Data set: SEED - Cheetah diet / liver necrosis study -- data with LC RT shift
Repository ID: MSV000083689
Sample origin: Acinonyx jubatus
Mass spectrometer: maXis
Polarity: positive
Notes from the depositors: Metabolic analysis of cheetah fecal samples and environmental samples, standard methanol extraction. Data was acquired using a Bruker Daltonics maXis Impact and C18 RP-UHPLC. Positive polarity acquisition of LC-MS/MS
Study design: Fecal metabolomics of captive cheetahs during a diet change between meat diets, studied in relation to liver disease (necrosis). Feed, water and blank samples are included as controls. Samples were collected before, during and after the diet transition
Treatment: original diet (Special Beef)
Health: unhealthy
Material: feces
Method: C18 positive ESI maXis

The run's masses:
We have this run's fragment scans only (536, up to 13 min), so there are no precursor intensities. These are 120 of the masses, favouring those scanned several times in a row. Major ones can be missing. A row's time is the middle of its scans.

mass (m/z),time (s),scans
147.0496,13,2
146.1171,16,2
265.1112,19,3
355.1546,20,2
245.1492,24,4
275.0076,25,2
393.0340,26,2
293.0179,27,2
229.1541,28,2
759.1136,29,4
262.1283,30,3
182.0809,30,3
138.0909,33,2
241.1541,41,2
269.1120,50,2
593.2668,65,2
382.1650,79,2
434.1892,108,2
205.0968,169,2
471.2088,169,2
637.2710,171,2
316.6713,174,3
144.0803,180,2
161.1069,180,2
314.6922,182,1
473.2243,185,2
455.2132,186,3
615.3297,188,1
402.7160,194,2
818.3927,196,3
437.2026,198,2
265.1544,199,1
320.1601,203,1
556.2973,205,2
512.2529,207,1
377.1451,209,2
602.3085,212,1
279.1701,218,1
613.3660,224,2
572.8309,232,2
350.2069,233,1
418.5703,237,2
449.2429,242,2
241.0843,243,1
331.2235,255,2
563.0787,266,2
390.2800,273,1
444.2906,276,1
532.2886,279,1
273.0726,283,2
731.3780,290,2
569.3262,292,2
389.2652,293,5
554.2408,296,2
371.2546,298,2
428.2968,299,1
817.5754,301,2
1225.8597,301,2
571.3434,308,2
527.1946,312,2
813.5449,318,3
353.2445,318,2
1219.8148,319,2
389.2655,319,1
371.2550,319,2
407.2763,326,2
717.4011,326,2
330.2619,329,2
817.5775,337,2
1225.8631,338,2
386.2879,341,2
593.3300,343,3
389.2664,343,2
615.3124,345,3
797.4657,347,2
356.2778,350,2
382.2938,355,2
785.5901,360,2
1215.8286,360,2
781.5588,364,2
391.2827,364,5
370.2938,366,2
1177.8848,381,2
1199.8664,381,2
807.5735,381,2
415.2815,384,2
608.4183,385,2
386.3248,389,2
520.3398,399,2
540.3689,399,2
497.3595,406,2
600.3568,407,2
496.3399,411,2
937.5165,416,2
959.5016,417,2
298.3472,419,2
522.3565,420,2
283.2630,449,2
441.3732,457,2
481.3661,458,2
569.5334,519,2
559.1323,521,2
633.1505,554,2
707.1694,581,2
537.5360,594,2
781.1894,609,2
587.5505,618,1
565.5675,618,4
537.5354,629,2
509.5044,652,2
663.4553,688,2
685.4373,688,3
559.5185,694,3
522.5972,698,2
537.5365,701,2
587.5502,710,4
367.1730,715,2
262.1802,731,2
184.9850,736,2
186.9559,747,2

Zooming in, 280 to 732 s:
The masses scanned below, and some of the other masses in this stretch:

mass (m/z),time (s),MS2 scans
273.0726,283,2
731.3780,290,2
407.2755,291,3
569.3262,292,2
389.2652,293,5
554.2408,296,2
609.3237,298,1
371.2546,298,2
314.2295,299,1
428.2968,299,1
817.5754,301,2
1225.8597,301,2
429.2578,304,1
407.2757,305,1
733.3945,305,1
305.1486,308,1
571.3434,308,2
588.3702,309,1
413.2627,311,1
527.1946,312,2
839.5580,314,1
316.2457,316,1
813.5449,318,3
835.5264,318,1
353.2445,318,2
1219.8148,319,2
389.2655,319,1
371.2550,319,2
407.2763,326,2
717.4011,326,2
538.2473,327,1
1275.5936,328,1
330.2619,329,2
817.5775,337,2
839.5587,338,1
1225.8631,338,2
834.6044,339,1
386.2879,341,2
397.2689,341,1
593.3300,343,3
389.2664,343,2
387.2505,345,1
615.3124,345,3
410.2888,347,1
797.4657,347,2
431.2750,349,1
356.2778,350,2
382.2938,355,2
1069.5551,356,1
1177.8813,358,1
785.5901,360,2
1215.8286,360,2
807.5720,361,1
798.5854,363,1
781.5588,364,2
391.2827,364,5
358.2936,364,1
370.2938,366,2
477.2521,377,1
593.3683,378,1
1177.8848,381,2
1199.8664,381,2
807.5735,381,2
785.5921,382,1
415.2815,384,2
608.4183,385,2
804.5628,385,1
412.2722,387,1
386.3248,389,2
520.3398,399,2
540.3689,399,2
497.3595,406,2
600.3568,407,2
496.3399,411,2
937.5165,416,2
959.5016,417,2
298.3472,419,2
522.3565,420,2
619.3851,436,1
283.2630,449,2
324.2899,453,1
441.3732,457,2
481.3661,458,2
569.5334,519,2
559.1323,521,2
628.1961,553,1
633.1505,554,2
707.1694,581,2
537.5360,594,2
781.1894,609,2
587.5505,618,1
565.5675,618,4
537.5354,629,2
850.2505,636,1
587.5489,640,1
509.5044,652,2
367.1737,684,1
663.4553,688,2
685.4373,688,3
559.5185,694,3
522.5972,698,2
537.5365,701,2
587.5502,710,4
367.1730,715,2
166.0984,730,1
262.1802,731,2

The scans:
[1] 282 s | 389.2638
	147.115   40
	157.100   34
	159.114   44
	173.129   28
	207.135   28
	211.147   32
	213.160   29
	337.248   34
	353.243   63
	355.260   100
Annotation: Ion formula C24H37O4+; adduct and structure open. (p = 1.00).
Peak assignments: 147.115 C11H15+; 157.100 C12H13+; 159.114 C12H15+; 207.135 C13H19O2+ (loss of C11H18O2); 211.147 C16H19+ (loss of C8H18O4); 353.243 C24H33O2+ (loss of 2 H2O)

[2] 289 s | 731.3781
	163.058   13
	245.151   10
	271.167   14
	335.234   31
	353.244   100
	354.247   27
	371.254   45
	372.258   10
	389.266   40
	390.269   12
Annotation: Likely formula C36H58O15 ([M+H]+, ion C36H59O15+). (p = 0.82).
Peak assignments: 163.058 C6H11O5+; 245.151 C16H21O2+; 271.167 C18H23O2+; 335.234 C24H31O+; 353.244 C24H33O2+; 371.254 C24H35O3+; 389.266 C24H37O4+
Possible structures for C36H58O15 [M+H]+ (probability): 0.07 CC(CCC(=O)O)C1CCC2C3C(O)CC4CC(OC5OC(CO)C(OC6OC(CO)C(O)C(O)C6O)C(O)C5O)CCC4(C)C3CC(=O)C12C (in silico); 0.04 CC(CCC(=O)OC1OC(COC2OC(CO)C(O)C(O)C2O)C(O)C(O)C1O)C1CCC2C3C(=O)CC4CC(O)CCC4(C)C3CC(O)C12C (in silico); 0.89 something else

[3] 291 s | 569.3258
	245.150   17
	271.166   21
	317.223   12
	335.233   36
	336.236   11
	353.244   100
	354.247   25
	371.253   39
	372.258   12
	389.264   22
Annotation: Likely formula C30H48O10 ([M+H]+, ion C30H49O10+). Some main peaks are unassigned, so the spectrum may be mixed.

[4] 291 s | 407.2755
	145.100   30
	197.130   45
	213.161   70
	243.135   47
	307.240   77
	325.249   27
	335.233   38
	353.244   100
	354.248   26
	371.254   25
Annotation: Neutral formula C24H38O5 ([M+H]+); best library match 3-alpha-7-beta-12-keto, SMILES C12CC(O)CCC1(C)C1CC(=O)C3(C)C(C(C)CCC(=O)O)CCC3C1C(O)C2.
Peak assignments: 145.100 C11H13+; 197.130 C15H17+; 213.161 C16H21+ (loss of C8H18O5); 307.240 C23H31+; 325.249 C23H33O+; 335.233 C24H31O+; 353.244 C24H33O2+ (loss of 3 H2O); 371.254 C24H35O3+ (loss of 2 H2O)

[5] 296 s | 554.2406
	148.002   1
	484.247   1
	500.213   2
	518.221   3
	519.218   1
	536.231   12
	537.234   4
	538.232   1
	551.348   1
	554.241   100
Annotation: Precursor loses H2O to 536.231, 2 H2O to 518.221, 3 H2O to 500.213. Formula candidates: C27H40NO9S+, score 0.22. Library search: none.

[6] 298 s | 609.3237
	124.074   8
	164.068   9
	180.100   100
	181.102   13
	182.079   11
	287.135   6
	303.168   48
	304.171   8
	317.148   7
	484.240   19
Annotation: Likely formula C33H44N4O7 ([M+H]+, ion C33H45N4O7+). (p = 0.85). Class: Tetrapyrroles and derivatives.
Peak assignments: 484.240 C26H34N3O6+ (loss of C7H11NO)

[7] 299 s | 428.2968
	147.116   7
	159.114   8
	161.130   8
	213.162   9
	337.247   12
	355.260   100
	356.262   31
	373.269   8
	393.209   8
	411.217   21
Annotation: Tentative composition C23H42NO6+. A better scan would help confirm this. Some main peaks are unassigned, so the spectrum may be mixed.

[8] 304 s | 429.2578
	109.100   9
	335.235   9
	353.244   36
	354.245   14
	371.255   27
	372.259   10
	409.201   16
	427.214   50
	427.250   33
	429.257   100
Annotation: Tentative composition C24H38NaO5+. (p = 0.54)

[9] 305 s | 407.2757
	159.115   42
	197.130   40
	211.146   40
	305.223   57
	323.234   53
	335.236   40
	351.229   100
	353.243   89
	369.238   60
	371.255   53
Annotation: Ion formula C24H39O5+; adduct and structure open. (p = 1.00). Class: Steroids and steroid derivatives.
Peak assignments: 159.115 C12H15+; 197.130 C15H17+; 211.146 C16H19+; 305.223 C23H29+; 323.234 C23H31O+; 335.236 C24H31O+; 353.243 C24H33O2+ (loss of 3 H2O); 371.255 C24H35O3+ (loss of 2 H2O)

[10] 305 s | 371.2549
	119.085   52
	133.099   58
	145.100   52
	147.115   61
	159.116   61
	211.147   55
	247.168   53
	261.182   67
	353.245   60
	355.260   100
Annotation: Ion formula C24H35O3+; adduct and structure open. (p = 1.00).
Peak assignments: 119.085 C9H11+; 133.099 C10H13+; 145.100 C11H13+; 147.115 C11H15+; 159.116 C12H15+; 211.147 C16H19+ (loss of C8H16O3); 247.168 C16H23O2+ (loss of C8H12O); 261.182 C17H25O2+ (loss of C7H10O); 353.245 C24H33O2+ (loss of H2O)

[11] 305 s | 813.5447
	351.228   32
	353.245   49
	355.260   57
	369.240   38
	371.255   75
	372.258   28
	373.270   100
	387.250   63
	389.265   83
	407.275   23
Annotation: Tentative composition C48H77O10+. (p = 0.71).
Peak assignments: 351.228 C24H31O2+; 353.245 C24H33O2+; 355.260 C24H35O2+; 369.240 C24H33O3+; 371.255 C24H35O3+; 373.270 C24H37O3+; 387.250 C24H35O4+; 389.265 C24H37O4+

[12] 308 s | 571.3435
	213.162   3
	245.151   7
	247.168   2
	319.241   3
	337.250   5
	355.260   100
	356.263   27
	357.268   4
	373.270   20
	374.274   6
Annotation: Ion formula C30H51O10+; adduct and structure open. Some main peaks are unassigned, so the spectrum may be mixed.

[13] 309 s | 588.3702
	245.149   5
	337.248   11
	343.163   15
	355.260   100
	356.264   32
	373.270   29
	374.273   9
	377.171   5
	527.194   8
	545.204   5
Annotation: Likely formula C30H50O10 ([M+NH4]+, ion C30H54NO10+).

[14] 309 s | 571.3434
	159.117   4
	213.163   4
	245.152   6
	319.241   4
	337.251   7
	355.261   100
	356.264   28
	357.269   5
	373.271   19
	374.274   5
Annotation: Appears at about the same time as scan 13, and the two masses fit one molecule, C30H50O10, as [M+NH4]+ there and [M+H]+ here. So this ion is probably C30H51O10+.

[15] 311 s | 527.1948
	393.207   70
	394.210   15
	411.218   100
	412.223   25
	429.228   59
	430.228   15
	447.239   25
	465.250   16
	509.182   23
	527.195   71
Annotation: Precursor loses H2O to 509.182. Formula candidates: C25H37O8P2+, score 0.67. The first would be C25H36O8P2 as [M+H]+. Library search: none.

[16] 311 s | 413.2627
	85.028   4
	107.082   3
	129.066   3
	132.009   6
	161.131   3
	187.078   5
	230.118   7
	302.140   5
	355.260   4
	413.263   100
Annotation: Tentative composition C24H38NaO4+. A better scan would help confirm this.

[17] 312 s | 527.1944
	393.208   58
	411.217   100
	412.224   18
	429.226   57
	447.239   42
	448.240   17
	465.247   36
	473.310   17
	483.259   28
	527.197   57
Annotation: Formula candidates: C25H37O8P2+, score 0.56. The first would be C25H36O8P2 as [M+H]+. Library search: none.

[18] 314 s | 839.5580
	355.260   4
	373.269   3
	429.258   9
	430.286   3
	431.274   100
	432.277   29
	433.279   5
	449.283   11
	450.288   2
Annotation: Ion formula C48H80NaO10+; adduct and structure open. (p = 1.00)

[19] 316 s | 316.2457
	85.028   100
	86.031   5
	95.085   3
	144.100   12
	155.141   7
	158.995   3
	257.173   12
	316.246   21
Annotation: Fragments are those of a acylcarnitine. Mass fits CAR 10:0, C17H33NO4, as [M+H]+. The spectrum gives chain length, not branching or attachment site.
Peak assignments: 85.028 C4H5O2+; 144.100 C7H14NO2+ (loss of C10H20O2); 155.141 C10H19O+ (loss of C7H15NO3); 257.173 C14H25O4+ (loss of C3H9N); 316.246 C17H34NO4+ (precursor)

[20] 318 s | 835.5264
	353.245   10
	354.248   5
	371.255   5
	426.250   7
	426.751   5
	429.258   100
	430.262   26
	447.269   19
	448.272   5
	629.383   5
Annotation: Ion formula C48H76NaO10+; adduct and structure open. (p = 0.97).
Peak assignments: 629.383 C38H54NaO6+

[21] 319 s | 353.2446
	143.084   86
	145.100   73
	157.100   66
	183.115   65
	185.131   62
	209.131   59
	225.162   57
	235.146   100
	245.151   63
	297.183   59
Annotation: Ion formula C24H33O2+; adduct and structure open. A better scan would help confirm this. (p = 0.93).
Peak assignments: 143.084 C11H11+; 145.100 C11H13+; 157.100 C12H13+ (loss of C12H20O2); 183.115 C14H15+ (loss of C10H18O2); 185.131 C14H17+ (loss of C10H16O2); 209.131 C16H17+ (loss of C8H16O2); 225.162 C17H21+ (loss of C7H12O2); 235.146 C18H19+ (loss of C6H14O2); 245.151 C16H21O2+ (loss of C8H12); 297.183 C20H25O2+ (loss of C4H8)

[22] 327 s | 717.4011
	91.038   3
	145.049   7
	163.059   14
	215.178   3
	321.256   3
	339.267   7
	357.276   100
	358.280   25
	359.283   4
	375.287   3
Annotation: Ion formula C36H61O14+; adduct and structure open. (p = 0.98).
Peak assignments: 145.049 C6H9O4+; 163.059 C6H11O5+; 339.267 C24H35O+; 357.276 C24H37O2+

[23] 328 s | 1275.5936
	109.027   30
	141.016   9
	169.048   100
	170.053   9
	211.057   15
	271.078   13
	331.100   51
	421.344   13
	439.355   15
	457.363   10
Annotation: [M+H]+ of C61H94O28; probably Soyasaponin Af, CC(=O)OCC1OC(OC2C(O)COC(OC3C(O)C(C)(C)CC4C5=CCC6C7(C)CCC(OC8OC(C(=O)O)C(O)C(O)C8OC8OC(CO)C(O)C(O)C8O)C(C)(CO)C7CCC6(C)C5(C)CCC43C)C2O)C(OC(C)=O)C(OC(C)=O)C1OC(C)=O or a near isomer. (p = 0.78).
Peak assignments: 109.027 C6H5O2+; 141.016 C6H5O4+; 169.048 C8H9O4+; 211.057 C10H11O5+; 271.078 C12H15O7+; 331.100 C14H19O9+; 421.344 C30H45O+; 439.355 C30H47O2+; 457.363 C30H49O3+

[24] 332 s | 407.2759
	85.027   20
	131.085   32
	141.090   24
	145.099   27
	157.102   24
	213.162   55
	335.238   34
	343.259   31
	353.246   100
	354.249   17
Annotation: Likely formula C24H38O5 ([M+H]+, ion C24H39O5+). (p = 0.86).
Peak assignments: 85.027 C4H5O2+; 131.085 C10H11+; 141.090 C8H13O2+; 157.102 C12H13+; 213.162 C16H21+ (loss of C8H18O5); 335.238 C24H31O+; 343.259 C23H35O2+ (loss of CH2O2 + H2O); 353.246 C24H33O2+ (loss of 3 H2O)
Possible structures for C24H38O5 [M+H]+ (probability): 0.10 CC(CCC(=O)O)C1CCC2C3C(=CC(O)C12C)C1(C)CCC(O)CC1CC3O; 0.06 3alpha,12beta-Dihydroxy-11-oxo-5beta-cholan-24-oic Acid, CC(CCC(=O)O)C1CCC2C3CCC4CC(O)CCC4(C)C3C(=O)C(O)C12C; 0.03 CC(CCC(=O)O)C1CCC2C3C(O)CC4CC(O)CCC4(C)C3C(=O)CC12C; 0.81 something else

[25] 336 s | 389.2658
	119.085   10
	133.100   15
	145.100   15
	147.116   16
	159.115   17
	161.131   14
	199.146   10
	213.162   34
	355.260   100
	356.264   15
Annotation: Ion formula C24H37O4+; adduct and structure open. (p = 1.00).
Peak assignments: 119.085 C9H11+; 133.100 C10H13+; 145.100 C11H13+; 147.116 C11H15+; 159.115 C12H15+; 161.131 C12H17+; 199.146 C15H19+ (loss of C9H18O4); 213.162 C16H21+ (loss of C8H16O4)

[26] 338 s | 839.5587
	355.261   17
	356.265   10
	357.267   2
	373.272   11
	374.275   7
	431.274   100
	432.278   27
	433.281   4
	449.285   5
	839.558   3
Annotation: Ion formula C48H80NaO10+; adduct and structure open. (p = 1.00)

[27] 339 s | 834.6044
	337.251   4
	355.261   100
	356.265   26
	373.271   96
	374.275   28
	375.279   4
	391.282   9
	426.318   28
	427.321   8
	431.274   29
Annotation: Ion formula C48H84NO10+; adduct and structure open. (p = 0.97).
Peak assignments: 337.251 C24H33O+; 355.261 C24H35O2+; 373.271 C24H37O3+; 391.282 C24H39O4+

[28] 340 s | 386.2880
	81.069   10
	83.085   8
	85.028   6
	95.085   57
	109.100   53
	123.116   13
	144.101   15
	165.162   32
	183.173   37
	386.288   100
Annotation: Likely formula C21H39NO5 ([M+H]+, ion C21H40NO5+). (p = 0.85).
Peak assignments: 81.069 C6H9+; 83.085 C6H11+; 85.028 C4H5O2+; 95.085 C7H11+; 109.100 C8H13+; 123.116 C9H15+; 144.101 C7H14NO2+; 165.162 C12H21+; 183.173 C12H23O+; 386.288 C21H40NO5+ (precursor)

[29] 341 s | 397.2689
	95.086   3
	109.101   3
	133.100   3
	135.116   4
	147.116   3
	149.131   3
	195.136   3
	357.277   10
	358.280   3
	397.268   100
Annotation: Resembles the [M+Na]+ spectrum of Hyodeoxycholic acid (CC(CCC(=O)O)C1CCC2C3CC(O)C4CC(O)CCC4(C)C3CCC12C, m/z 415.2819); the precursor differs by -H2O. (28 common, 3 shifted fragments) That gives C24H38NaO3+. The formula is firmer than the structure.
Peak assignments: 95.086 C7H11+; 109.101 C8H13+; 397.268 C24H38NaO3+ (precursor)

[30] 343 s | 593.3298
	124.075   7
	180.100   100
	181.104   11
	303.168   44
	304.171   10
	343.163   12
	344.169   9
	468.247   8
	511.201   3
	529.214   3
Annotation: [M+H]+ of C33H44N4O6; best candidate, uncertain: Urobilinogen, CCC1=C(C)C(Cc2[nH]c(Cc3[nH]c(CC4NC(=O)C(C)=C4CC)c(C)c3CCC(=O)O)c(CCC(=O)O)c2C)NC1=O. (p = 0.64).
Peak assignments: 124.075 C7H10NO+; 180.100 C10H14NO2+
Possible structures for C33H44N4O6 [M+H]+ (probability): 0.64 Urobilinogen, CCC1=C(C)C(Cc2[nH]c(Cc3[nH]c(CC4NC(=O)C(C)=C4CC)c(C)c3CCC(=O)O)c(CCC(=O)O)c2C)NC1=O; 0.06 CCC1=C(C)C(Cc2[nH]c(Cc3[nH]c(CC4NC(=O)C(CC)=C4C)c(C)c3CCC(=O)O)c(CCC(=O)O)c2C)NC1=O; 0.30 something else

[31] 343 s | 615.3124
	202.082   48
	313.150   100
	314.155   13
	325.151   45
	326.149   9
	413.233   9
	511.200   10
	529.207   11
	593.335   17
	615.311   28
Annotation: Comes out with scan 30, and together they fit one molecule, C33H44N4O6, as [M+H]+ there and [M+Na]+ here. [M+Na]+ of C33H44N4O6; best candidate, uncertain: Urobilinogen, CCC1=C(C)C(Cc2[nH]c(Cc3[nH]c(CC4NC(=O)C(C)=C4CC)c(C)c3CCC(=O)O)c(CCC(=O)O)c2C)NC1=O. (p = 0.66).
Peak assignments: 529.207 C27H30N4NaO6+ (loss of C6H14); 615.311 C33H44N4NaO6+ (precursor)
Possible structures for C33H44N4O6 [M+Na]+ (probability): 0.66 Urobilinogen, CCC1=C(C)C(Cc2[nH]c(Cc3[nH]c(CC4NC(=O)C(C)=C4CC)c(C)c3CCC(=O)O)c(CCC(=O)O)c2C)NC1=O; 0.07 CCC1=C(C)C(Cc2[nH]c(Cc3[nH]c(CC4NC(=O)C(CC)=C4C)c(C)c3CCC(=O)O)c(CCC(=O)O)c2C)NC1=O; 0.27 something else

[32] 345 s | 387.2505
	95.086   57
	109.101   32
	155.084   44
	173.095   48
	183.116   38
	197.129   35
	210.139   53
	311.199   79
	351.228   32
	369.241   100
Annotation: Ion formula C24H35O4+; adduct and structure open. (p = 1.00).
Peak assignments: 95.086 C7H11+; 109.101 C8H13+; 155.084 C12H11+; 173.095 C12H13O+; 183.116 C14H15+; 311.199 C21H27O2+ (loss of C3H8O2); 351.228 C24H31O2+ (loss of 2 H2O); 369.241 C24H33O3+ (loss of H2O)

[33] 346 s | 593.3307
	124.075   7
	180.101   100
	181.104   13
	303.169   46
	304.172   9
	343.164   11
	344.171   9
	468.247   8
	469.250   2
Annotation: [M+H]+ of C33H44N4O6; best candidate, uncertain: Urobilinogen, CCC1=C(C)C(Cc2[nH]c(Cc3[nH]c(CC4NC(=O)C(C)=C4CC)c(C)c3CCC(=O)O)c(CCC(=O)O)c2C)NC1=O. (p = 0.65).
Peak assignments: 124.075 C7H10NO+; 180.101 C10H14NO2+; 303.169 C17H23N2O3+
Possible structures for C33H44N4O6 [M+H]+ (probability): 0.65 Urobilinogen, CCC1=C(C)C(Cc2[nH]c(Cc3[nH]c(CC4NC(=O)C(C)=C4CC)c(C)c3CCC(=O)O)c(CCC(=O)O)c2C)NC1=O; 0.06 CCC1=C(C)C(Cc2[nH]c(Cc3[nH]c(CC4NC(=O)C(CC)=C4C)c(C)c3CCC(=O)O)c(CCC(=O)O)c2C)NC1=O; 0.29 something else

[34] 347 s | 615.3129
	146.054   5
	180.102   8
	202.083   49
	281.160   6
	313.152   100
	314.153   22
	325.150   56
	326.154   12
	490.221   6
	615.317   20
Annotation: Comes out with scan 30, and together they fit one molecule, C33H44N4O6, as [M+H]+ there and [M+Na]+ here. Likely Urobilinogen, CCC1=C(C)C(Cc2[nH]c(Cc3[nH]c(CC4NC(=O)C(C)=C4CC)c(C)c3CCC(=O)O)c(CCC(=O)O)c2C)NC1=O (C33H44N4O6, [M+Na]+). (p = 0.71).
Peak assignments: 180.102 C10H14NO2+; 615.317 C33H44N4NaO6+ (precursor)
Possible structures for C33H44N4O6 [M+Na]+ (probability): 0.71 Urobilinogen, CCC1=C(C)C(Cc2[nH]c(Cc3[nH]c(CC4NC(=O)C(C)=C4CC)c(C)c3CCC(=O)O)c(CCC(=O)O)c2C)NC1=O; 0.08 CCC1=C(C)C(Cc2[nH]c(Cc3[nH]c(CC4NC(=O)C(CC)=C4C)c(C)c3CCC(=O)O)c(CCC(=O)O)c2C)NC1=O; 0.21 something else

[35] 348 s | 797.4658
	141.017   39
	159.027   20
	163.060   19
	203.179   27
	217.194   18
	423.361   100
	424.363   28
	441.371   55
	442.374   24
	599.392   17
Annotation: Tentatively Soyasaponin III, CC1(C)CC(O)C2(C)CCC3(C)C(=CCC4C5(C)CCC(OC6OC(C(=O)O)C(O)C(O)C6OC6OC(CO)C(O)C(O)C6O)C(C)(CO)C5CCC43C)C2C1 or a related isomer (C42H68O14, [M+H]+). (p = 0.68). Class: Prenol lipids.
Peak assignments: 141.017 C6H5O4+; 159.027 C6H7O5+; 163.060 C6H11O5+; 203.179 C15H23+; 217.194 C16H25+; 423.361 C30H47O+; 441.371 C30H49O2+

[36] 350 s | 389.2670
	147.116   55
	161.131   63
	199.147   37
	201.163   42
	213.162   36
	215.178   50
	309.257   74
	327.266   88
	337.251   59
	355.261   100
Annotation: Ion formula C24H37O4+; adduct and structure open. (p = 0.96).
Peak assignments: 147.116 C11H15+; 161.131 C12H17+; 199.147 C15H19+ (loss of C9H18O4); 201.163 C15H21+ (loss of C9H16O4); 213.162 C16H21+ (loss of C8H16O4); 215.178 C16H23+ (loss of C8H14O4); 309.257 C23H33+ (loss of CH4O4); 327.266 C23H35O+ (loss of CH2O3)
Possible structures (probability): 0.06 3,12-Diketocholanic acid, CC(CCC(=O)O)C1CCC2C3CCC4CC(=O)CCC4(C)C3CC(=O)C12C as [M+H]+; 0.05 3-alpha-7-beta-12-keto, CC(CCC(=O)O)C1CCC2C3C(O)CC4CC(O)CCC4(C)C3CC(=O)C12C as [M+H-H2O]+; 0.89 something else

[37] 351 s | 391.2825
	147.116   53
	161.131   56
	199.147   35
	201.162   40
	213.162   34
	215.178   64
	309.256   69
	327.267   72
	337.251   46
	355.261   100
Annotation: 12-Ketolithocholic acid, C24H38O4, [M+H]+, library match (level 2). SMILES C1CC2(C)C(CCC3C2CC(=O)C2(C)C(C(C)CCC(=O)O)CCC32)CC1O.
Peak assignments: 147.116 C11H15+; 161.131 C12H17+; 199.147 C15H19+ (loss of C9H20O4); 201.162 C15H21+ (loss of C9H18O4); 213.162 C16H21+ (loss of C8H18O4); 215.178 C16H23+ (loss of C8H16O4); 309.256 C23H33+; 327.267 C23H35O+ (loss of CH2O2 + H2O); 337.251 C24H33O+ (loss of 3 H2O); 355.261 C24H35O2+ (loss of 2 H2O)

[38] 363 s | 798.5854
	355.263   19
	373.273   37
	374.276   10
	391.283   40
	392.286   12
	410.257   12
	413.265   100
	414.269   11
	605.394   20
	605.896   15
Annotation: Comes out with scan 37, and the two masses fit one molecule, C24H38O4, as [M+H]+ there and [2M+NH4]+ here. So this ion is probably C48H80NO8+.
Peak assignments: 355.263 C24H35O2+; 373.273 C24H37O3+; 391.283 C24H39O4+; 413.265 C26H37O4+

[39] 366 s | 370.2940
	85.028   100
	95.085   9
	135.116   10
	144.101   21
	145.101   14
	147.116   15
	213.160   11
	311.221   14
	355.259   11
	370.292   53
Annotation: [M+H]+ of CAR 14:1, C21H39NO4 (rule-based lipid annotation). Double-bond position and branching are not determined.
Peak assignments: 85.028 C4H5O2+; 95.085 C7H11+; 135.116 C10H15+; 144.101 C7H14NO2+; 145.101 C11H13+; 147.116 C11H15+; 311.221 C18H31O4+ (loss of C3H9N); 370.292 C21H40NO4+ (precursor)

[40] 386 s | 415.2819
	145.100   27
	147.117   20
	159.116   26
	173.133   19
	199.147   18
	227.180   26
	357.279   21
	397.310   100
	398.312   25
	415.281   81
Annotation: Ion formula C24H40NaO4+; adduct and structure open. A better scan would help confirm this. (p = 0.96).
Peak assignments: 147.117 C11H15+; 173.133 C13H17+; 227.180 C17H23+; 357.279 C24H37O2+; 415.281 C24H40NaO4+ (precursor)

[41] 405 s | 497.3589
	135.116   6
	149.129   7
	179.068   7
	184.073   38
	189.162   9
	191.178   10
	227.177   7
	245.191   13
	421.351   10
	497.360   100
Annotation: Formula candidates: C27H49N2O6+, score 0.18; C30H50NaO4+, score 0.08. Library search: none.

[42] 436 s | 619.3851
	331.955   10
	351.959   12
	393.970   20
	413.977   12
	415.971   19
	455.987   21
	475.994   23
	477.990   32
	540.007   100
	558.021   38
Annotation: Tentative composition C35H55O9+. This ion alone may not settle the call. Some main peaks are unassigned, so the spectrum may be mixed.

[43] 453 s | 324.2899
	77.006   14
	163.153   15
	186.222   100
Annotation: Tentative composition C20H38NO2+. (p = 0.54).
Peak assignments: 186.222 C12H28N+ (loss of C8H10O2)

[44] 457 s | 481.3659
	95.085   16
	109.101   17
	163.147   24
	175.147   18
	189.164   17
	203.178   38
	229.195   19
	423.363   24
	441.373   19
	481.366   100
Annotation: Likely formula C30H50O3 ([M+Na]+, ion C30H50NaO3+). (p = 0.86).
Peak assignments: 95.085 C7H11+; 109.101 C8H13+; 163.147 C12H19+; 189.164 C14H21+; 229.195 C17H25+; 481.366 C30H50NaO3+ (precursor)

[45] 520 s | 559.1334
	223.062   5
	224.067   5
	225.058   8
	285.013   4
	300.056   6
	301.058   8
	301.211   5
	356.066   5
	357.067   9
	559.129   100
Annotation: Likely siloxane background ion. A better scan would help confirm this. (p = 0.93)

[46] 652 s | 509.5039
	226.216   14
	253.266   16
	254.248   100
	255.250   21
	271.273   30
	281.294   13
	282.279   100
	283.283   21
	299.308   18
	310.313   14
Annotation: Likely formula C32H64N2O2 ([M+H]+, ion C32H65N2O2+). (p = 0.93).
Peak assignments: 226.216 C14H28NO+; 254.248 C16H32NO+; 271.273 C16H35N2O+; 281.294 C18H37N2+; 282.279 C18H36NO+; 299.308 C18H39N2O+; 310.313 C20H40NO+ (loss of C12H25NO)
Possible structures for C32H64N2O2 [M+H]+ (probability): 0.50 N-[2-(tetradecanoylamino)ethyl]hexadecanamide, CCCCCCCCCCCCCCCC(=O)NCCNC(=O)CCCCCCCCCCCCC; 0.50 something else

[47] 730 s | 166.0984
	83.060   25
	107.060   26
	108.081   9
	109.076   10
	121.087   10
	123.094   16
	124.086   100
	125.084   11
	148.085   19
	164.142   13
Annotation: Likely formula C8H11N3O ([M+H]+, ion C8H12N3O+). (p = 0.92).
Peak assignments: 83.060 C4H7N2+ (loss of C4H5NO); 107.060 C6H7N2+ (loss of C2H5NO); 108.081 C7H10N+ (loss of CH2N2O); 109.076 C6H9N2+ (loss of C2H3NO); 124.086 C6H10N3+ (loss of C2H2O); 148.085 C8H10N3+ (loss of H2O)

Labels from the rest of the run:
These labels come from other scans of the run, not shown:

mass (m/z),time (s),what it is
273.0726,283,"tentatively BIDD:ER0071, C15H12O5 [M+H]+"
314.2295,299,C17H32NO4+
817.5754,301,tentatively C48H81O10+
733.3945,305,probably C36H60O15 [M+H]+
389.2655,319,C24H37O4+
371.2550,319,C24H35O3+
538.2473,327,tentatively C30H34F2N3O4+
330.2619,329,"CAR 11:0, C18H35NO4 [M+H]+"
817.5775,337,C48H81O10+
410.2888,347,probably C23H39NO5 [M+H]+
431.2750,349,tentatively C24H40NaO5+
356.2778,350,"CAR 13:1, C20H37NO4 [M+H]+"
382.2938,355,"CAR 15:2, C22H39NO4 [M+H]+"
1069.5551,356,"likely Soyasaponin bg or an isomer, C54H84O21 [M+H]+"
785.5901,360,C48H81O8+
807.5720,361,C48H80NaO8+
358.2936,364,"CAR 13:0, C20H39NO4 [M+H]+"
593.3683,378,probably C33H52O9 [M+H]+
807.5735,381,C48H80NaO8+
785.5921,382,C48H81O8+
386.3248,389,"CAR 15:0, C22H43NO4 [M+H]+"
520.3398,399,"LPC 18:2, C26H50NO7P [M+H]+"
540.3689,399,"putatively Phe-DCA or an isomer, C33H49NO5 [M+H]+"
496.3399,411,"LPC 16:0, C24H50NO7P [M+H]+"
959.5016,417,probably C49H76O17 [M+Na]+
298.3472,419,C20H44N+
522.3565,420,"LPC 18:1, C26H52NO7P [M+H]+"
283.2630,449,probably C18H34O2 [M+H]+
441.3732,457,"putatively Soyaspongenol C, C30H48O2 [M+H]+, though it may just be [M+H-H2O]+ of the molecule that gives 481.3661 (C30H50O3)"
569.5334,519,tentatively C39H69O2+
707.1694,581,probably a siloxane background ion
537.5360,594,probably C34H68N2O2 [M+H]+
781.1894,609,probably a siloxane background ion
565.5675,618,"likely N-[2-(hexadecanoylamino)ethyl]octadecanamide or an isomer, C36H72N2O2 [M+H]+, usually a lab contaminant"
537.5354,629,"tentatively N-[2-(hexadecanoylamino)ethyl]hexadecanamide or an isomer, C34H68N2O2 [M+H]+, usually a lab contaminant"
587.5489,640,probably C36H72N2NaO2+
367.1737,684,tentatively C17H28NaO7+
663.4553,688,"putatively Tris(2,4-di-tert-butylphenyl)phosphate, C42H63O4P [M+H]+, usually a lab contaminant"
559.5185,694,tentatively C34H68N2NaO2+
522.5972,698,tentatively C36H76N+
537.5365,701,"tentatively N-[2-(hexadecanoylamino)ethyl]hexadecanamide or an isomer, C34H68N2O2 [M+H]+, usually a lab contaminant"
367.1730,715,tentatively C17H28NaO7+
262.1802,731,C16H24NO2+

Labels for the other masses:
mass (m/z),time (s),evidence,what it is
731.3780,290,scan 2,probably C36H58O15 [M+H]+
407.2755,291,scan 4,"putatively 3-alpha-7-beta-12-keto, C24H38O5 [M+H]+"
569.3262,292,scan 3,probably C30H48O10 [M+H]+ (the spectrum may be mixed)
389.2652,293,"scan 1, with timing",probably [M+H-H2O]+ of the molecule that gives 407.2755 (putatively 3-alpha-7-beta-12-keto)
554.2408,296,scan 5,not assigned
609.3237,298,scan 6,probably C33H44N4O7 [M+H]+
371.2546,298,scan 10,C24H35O3+
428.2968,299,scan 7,tentatively C23H42NO6+ (the spectrum may be mixed)
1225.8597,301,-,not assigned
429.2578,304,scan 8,tentatively C24H38NaO5+
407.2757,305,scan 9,C24H39O5+
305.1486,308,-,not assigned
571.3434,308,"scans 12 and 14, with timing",probably [M+H]+ of the molecule that gives 588.3702 (C30H50O10)
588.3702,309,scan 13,probably C30H50O10 [M+NH4]+
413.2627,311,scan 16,tentatively C24H38NaO4+
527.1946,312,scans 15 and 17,not assigned
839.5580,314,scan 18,C48H80NaO10+
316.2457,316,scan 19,"CAR 10:0, C17H33NO4 [M+H]+"
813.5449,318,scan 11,tentatively C48H77O10+
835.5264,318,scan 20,C48H76NaO10+
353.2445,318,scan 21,probably C24H33O2+
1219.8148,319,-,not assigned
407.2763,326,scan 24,probably C24H38O5 [M+H]+
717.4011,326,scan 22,C36H61O14+
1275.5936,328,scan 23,"likely Soyasaponin Af or an isomer, C61H94O28 [M+H]+"
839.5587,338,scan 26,C48H80NaO10+
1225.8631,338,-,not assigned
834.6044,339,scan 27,C48H84NO10+
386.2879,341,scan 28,probably C21H39NO5 [M+H]+
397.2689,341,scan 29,C24H38NaO3+
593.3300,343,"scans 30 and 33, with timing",probably [M+H]+ of the molecule that gives 615.3124 (likely Urobilinogen)
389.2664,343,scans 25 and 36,C24H37O4+
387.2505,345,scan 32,C24H35O4+
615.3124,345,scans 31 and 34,"likely Urobilinogen, C33H44N4O6 [M+Na]+"
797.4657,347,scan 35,"tentatively Soyasaponin III or an isomer, C42H68O14 [M+H]+"
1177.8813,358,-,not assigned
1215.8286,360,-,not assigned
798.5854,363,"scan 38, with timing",probably [2M+NH4]+ of the molecule that gives 391.2827 (putatively 12-Ketolithocholic acid)
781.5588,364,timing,probably [2M+H]+ of the molecule that gives 391.2827 (putatively 12-Ketolithocholic acid)
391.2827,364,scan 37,"putatively 12-Ketolithocholic acid, C24H38O4 [M+H]+"
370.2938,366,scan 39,"CAR 14:1, C21H39NO4 [M+H]+"
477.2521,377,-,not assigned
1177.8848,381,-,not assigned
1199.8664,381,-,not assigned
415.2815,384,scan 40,probably C24H40NaO4+
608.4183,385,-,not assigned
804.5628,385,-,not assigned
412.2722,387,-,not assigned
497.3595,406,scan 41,not assigned
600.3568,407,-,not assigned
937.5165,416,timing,probably [M+H]+ of the molecule that gives 959.5016 (C49H76O17)
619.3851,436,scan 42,tentatively C35H55O9+ (the spectrum may be mixed)
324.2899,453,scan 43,tentatively C20H38NO2+
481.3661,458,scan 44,probably C30H50O3 [M+Na]+
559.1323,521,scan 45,probably a siloxane background ion
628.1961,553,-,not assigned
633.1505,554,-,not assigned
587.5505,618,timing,"probably [M+Na]+ of the molecule that gives 565.5675 (likely N-[2-(hexadecanoylamino)ethyl]octadecanamide or an isomer), usually a lab contaminant"
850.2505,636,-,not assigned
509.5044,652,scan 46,probably C32H64N2O2 [M+H]+
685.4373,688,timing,"probably [M+Na]+ of the molecule that gives 663.4553 (putatively Tris(2,4-di-tert-butylphenyl)phosphate), usually a lab contaminant"
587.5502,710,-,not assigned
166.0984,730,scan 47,probably C8H11N3O [M+H]+

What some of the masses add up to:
- At 291 s, 2 masses probably come from one molecule, putatively 3-alpha-7-beta-12-keto (C24H38O5): 407.2755 [M+H]+ and 389.2652 [M+H-H2O]+.
- At 309 s, 2 masses probably come from one molecule, C30H50O10: 588.3702 [M+NH4]+ and 571.3434 [M+H]+.
- At 345 s, 2 masses probably come from one molecule, likely Urobilinogen (C33H44N4O6): 615.3124 [M+Na]+ and 593.3300 [M+H]+.
- At 364 s, 3 masses probably come from one molecule, putatively 12-Ketolithocholic acid (C24H38O4): 391.2827 [M+H]+, 781.5588 [2M+H]+ and 798.5854 [2M+NH4]+.
- At 417 s, 2 masses probably come from one molecule, C49H76O17: 959.5016 [M+Na]+ and 937.5165 [M+H]+.
- At 618 s, 2 masses probably come from one molecule, likely N-[2-(hexadecanoylamino)ethyl]octadecanamide or an isomer (C36H72N2O2), usually a lab contaminant: 565.5675 [M+H]+ and 587.5505 [M+Na]+.
- At 688 s, 2 masses probably come from one molecule, putatively Tris(2,4-di-tert-butylphenyl)phosphate (C42H63O4P), usually a lab contaminant: 663.4553 [M+H]+ and 685.4373 [M+Na]+.